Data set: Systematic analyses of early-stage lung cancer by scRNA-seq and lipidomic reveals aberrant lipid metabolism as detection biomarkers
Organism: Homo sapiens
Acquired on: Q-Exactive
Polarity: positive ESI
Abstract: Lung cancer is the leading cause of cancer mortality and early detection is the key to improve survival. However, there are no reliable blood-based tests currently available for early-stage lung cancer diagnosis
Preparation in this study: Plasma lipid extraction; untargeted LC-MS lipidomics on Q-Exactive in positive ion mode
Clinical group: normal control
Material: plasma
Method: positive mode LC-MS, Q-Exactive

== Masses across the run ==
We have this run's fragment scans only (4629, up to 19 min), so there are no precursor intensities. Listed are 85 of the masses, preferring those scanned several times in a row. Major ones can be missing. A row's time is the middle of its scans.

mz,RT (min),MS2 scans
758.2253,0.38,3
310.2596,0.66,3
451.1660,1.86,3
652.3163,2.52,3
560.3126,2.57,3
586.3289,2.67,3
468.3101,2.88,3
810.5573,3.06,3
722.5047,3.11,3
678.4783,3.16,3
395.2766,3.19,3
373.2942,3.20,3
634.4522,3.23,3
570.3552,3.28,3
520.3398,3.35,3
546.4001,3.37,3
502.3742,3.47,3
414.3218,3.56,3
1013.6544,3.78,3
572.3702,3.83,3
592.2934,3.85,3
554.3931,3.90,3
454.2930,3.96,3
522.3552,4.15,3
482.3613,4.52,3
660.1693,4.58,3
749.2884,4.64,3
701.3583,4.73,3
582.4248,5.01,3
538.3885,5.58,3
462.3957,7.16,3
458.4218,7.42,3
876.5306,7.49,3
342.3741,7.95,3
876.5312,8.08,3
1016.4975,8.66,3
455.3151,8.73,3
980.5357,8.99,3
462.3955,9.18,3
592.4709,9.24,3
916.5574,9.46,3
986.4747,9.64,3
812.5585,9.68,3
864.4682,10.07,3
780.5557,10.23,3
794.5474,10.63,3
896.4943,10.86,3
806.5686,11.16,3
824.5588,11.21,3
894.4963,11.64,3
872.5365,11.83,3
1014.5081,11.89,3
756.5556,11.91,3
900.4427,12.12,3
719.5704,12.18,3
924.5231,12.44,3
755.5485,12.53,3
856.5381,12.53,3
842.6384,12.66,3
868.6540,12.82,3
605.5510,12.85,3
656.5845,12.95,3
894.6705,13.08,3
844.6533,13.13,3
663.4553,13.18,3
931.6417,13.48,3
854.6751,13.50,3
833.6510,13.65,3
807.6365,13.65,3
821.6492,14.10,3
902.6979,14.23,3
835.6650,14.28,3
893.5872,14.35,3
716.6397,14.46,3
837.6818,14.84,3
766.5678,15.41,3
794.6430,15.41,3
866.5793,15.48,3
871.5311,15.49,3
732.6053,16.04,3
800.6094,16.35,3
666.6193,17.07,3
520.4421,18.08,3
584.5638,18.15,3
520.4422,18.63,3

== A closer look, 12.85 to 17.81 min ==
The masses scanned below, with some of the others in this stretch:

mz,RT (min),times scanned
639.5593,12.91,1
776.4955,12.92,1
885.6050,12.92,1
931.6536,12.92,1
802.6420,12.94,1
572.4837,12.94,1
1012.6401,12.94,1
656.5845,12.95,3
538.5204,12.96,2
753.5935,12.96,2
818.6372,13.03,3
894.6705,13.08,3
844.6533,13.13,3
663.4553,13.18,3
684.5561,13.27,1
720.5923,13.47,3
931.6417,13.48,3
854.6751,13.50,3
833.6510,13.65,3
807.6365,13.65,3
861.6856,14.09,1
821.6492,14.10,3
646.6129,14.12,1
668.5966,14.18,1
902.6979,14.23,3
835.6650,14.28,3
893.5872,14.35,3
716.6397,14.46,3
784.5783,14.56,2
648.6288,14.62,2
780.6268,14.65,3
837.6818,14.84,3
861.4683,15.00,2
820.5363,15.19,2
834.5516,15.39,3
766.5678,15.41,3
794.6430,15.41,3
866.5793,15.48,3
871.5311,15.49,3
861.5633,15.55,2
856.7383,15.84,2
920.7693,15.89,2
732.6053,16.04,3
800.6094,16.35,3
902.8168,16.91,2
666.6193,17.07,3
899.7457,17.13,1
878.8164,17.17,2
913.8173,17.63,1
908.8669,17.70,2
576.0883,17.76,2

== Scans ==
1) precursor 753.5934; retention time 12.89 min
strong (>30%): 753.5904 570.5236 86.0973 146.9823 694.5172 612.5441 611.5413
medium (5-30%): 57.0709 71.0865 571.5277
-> Probably SM 36:1;O2, C41H83N2O6P, as [M+Na]+.
Peak assignments: 753.5904 C41H83N2NaO6P+ precursor; 694.5172 C38H74NNaO6P+; 86.0973 C5H12N+; 71.0865 C5H11+; 57.0709 C4H9+

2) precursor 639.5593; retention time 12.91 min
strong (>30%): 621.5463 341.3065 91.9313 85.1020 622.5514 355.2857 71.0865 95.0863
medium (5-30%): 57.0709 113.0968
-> Tentative composition C39H75O6+.
Peak assignments: 621.5463 C39H73O5+; 355.2857 C21H39O4+; 341.3065 C21H41O3+; 113.0968 C7H13O+; 95.0863 C7H11+; 85.1020 C6H13+; 71.0865 C5H11+; 57.0709 C4H9+

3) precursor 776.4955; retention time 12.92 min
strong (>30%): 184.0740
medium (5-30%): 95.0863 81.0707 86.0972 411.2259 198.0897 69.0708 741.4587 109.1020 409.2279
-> Losses from the precursor: H2O + NH3 to 741.4587. Small ions: 109.1020 C8H13+, 95.0863 C7H11+, 86.0972 C5H12N+, 81.0707 C6H9+, 69.0708 C5H9+.

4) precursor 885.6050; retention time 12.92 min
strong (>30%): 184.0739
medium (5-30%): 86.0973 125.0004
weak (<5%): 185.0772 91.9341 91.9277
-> Tentative composition C48H87NO11P+. The selected precursor is its M+1 isotope peak.

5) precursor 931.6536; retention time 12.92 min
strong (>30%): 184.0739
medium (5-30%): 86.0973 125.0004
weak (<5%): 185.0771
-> Tentative composition C53H92N2O9P+.
Peak assignments: 125.0004 C2H6O4P+; 86.0973 C5H12N+

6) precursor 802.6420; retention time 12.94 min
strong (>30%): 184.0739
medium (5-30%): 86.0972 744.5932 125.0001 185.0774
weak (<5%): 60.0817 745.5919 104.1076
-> Tentatively the lipid SM 39:3;O3 (C44H85N2O7P, [M+NH4]+).
Peak assignments: 744.5932 C42H83NO7P+; 86.0972 C5H12N+; 60.0817 C3H10N+

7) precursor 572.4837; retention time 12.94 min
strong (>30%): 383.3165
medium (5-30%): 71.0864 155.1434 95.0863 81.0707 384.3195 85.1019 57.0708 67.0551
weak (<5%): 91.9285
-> Tentative composition C33H66NO6+.
Peak assignments: 383.3165 C23H43O4+; 155.1434 C10H19O+; 95.0863 C7H11+; 85.1019 C6H13+; 81.0707 C6H9+; 71.0864 C5H11+; 67.0551 C5H7+; 57.0708 C4H9+

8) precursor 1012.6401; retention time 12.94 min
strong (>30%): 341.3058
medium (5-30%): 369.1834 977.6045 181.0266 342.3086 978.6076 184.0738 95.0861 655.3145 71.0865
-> Losses from the precursor: H2O + NH3 to 977.6045. Small ions: 95.0861 C7H11+, 71.0865 C5H11+.

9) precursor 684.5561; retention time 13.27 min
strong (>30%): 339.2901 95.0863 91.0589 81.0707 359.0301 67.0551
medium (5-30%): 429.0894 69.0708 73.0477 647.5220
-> Likely formula C43H70O5 ([M+NH4]+, ion C43H74NO5+). Class: Glycerolipids.
Peak assignments: 339.2901 C21H39O3+; 95.0863 C7H11+; 81.0707 C6H9+; 69.0708 C5H9+; 67.0551 C5H7+

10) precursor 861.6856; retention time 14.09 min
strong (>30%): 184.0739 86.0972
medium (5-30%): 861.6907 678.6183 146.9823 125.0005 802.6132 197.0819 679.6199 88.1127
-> Composition C49H95N2NaO6P+; not identified further. This ion alone may not settle the call.
Peak assignments: 861.6907 C49H95N2NaO6P+ precursor; 802.6132 C46H86NNaO6P+; 88.1127 C5H14N+; 86.0972 C5H12N+

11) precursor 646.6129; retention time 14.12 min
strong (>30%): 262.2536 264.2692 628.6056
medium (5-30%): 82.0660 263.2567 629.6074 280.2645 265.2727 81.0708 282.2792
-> Fragments are those of a ceramide. Mass fits Cer 42:3;O2, C42H79NO3, as [M+H]+. Only the total of carbons and double bonds is known.
Peak assignments: 628.6056 C42H78NO2+; 282.2792 C18H36NO+; 280.2645 C18H34NO+; 264.2692 C18H34N+; 262.2536 C18H32N+; 82.0660 C5H8N+; 81.0708 C6H9+

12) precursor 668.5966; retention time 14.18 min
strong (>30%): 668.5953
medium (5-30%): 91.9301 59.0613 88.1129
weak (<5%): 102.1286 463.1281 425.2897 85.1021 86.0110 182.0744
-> Elutes with scan 11, and the two masses fit one molecule, C42H79NO3, as [M+H]+ there and [M+Na]+ here. So this ion is probably C42H79NNaO3+.

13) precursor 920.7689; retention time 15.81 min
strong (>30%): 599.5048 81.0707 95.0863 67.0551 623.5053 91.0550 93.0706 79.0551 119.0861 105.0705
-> Composition C59H102NO6+; not identified further. Class: Glycerolipids.
Peak assignments: 623.5053 C41H67O4+; 599.5048 C39H67O4+; 119.0861 C9H11+; 105.0705 C8H9+; 95.0863 C7H11+; 93.0706 C7H9+; 91.0550 C7H7+; 81.0707 C6H9+; 79.0551 C6H7+; 67.0551 C5H7+

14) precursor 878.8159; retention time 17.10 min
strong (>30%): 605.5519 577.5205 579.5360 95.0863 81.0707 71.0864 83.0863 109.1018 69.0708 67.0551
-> [M+NH4]+ of TG 52:1, C55H104O6 (rule-based lipid annotation). Sum composition; the individual chains are not resolved.
Peak assignments: 605.5519 C39H73O4+; 579.5360 C37H71O4+; 577.5205 C37H69O4+; 109.1018 C8H13+; 95.0863 C7H11+; 83.0863 C6H11+; 81.0707 C6H9+; 71.0864 C5H11+; 69.0708 C5H9+; 67.0551 C5H7+

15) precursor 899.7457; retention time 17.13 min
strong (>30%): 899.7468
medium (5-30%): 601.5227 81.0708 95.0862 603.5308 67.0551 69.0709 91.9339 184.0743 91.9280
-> Comes out with scan 14, and together they fit one molecule, C55H104O6, as [M+NH4]+ there and [M+K]+ here. So this ion is probably C55H104KO6+.
Peak assignments: 899.7468 C55H104KO6+ precursor; 601.5227 C39H69O4+; 95.0862 C7H11+; 81.0708 C6H9+; 69.0709 C5H9+; 67.0551 C5H7+

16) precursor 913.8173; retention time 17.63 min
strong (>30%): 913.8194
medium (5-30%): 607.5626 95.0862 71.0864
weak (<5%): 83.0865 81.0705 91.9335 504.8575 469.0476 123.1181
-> Tentative composition C57H110NaO6+.
Peak assignments: 913.8194 C57H110NaO6+ precursor; 607.5626 C37H76NaO4+; 123.1181 C9H15+; 95.0862 C7H11+; 83.0865 C6H11+; 81.0705 C6H9+; 71.0864 C5H11+

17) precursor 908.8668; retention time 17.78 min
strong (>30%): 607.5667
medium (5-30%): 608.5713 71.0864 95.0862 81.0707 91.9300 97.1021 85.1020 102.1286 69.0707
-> Level 3: TG 54:0 | C57H110O6 | [M+NH4]+.
Peak assignments: 607.5667 C39H75O4+; 102.1286 C6H16N+; 97.1021 C7H13+; 95.0862 C7H11+; 85.1020 C6H13+; 81.0707 C6H9+; 71.0864 C5H11+; 69.0707 C5H9+

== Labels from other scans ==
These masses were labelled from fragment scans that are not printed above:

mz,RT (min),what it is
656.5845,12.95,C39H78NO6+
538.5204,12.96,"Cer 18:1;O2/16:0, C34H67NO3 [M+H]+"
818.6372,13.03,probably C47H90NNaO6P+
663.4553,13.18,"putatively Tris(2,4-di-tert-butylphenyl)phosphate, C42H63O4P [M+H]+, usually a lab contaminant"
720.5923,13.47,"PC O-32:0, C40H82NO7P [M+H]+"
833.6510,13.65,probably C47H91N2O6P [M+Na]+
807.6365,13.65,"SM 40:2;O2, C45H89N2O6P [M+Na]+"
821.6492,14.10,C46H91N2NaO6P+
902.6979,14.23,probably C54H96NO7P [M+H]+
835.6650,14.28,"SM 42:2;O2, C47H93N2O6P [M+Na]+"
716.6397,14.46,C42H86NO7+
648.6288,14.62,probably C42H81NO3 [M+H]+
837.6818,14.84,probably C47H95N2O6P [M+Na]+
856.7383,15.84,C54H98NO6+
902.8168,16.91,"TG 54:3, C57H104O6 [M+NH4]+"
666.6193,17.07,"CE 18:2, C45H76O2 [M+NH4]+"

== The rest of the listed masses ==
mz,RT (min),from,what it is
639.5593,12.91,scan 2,tentatively C39H75O6+
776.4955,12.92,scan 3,unknown
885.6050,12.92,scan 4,perhaps an isotope peak of C48H87NO11P+
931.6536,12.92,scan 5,tentatively C53H92N2O9P+
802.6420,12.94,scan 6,"tentatively SM 39:3;O3, C44H85N2O7P [M+NH4]+"
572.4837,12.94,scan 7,tentatively C33H66NO6+
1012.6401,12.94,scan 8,unknown
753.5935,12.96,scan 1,"likely SM 36:1;O2, C41H83N2O6P [M+Na]+"
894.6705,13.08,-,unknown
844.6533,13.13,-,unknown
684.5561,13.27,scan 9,probably C43H70O5 [M+NH4]+
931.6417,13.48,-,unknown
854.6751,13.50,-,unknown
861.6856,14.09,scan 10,probably C49H95N2NaO6P+
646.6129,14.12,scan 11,"Cer 42:3;O2, C42H79NO3 [M+H]+"
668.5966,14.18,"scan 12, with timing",probably [M+Na]+ of the molecule that gives 646.6129 (Cer 42:3;O2)
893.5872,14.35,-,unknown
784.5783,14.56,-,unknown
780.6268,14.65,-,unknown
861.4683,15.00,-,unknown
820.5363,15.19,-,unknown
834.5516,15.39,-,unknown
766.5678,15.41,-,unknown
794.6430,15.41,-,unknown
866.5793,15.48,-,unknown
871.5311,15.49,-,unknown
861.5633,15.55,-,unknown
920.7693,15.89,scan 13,C59H102NO6+
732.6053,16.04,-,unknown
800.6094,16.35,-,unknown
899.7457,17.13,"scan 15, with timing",probably [M+K]+ of the molecule that gives 878.8164 (TG 52:1)
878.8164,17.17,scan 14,"TG 52:1, C55H104O6 [M+NH4]+"
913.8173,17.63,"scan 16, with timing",probably [M+Na]+ of the molecule that gives 908.8669 (TG 54:0)
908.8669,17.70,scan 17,"TG 54:0, C57H110O6 [M+NH4]+"
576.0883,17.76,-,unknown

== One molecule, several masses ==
- At 14.12 min, 2 masses probably come from one molecule, Cer 42:3;O2 (C42H79NO3): 646.6129 [M+H]+ and 668.5966 [M+Na]+.
- At 17.17 min, 2 masses probably come from one molecule, TG 52:1 (C55H104O6): 878.8164 [M+NH4]+ and 899.7457 [M+K]+.
- At 17.70 min, 2 masses probably come from one molecule, TG 54:0 (C57H110O6): 908.8669 [M+NH4]+ and 913.8173 [M+Na]+.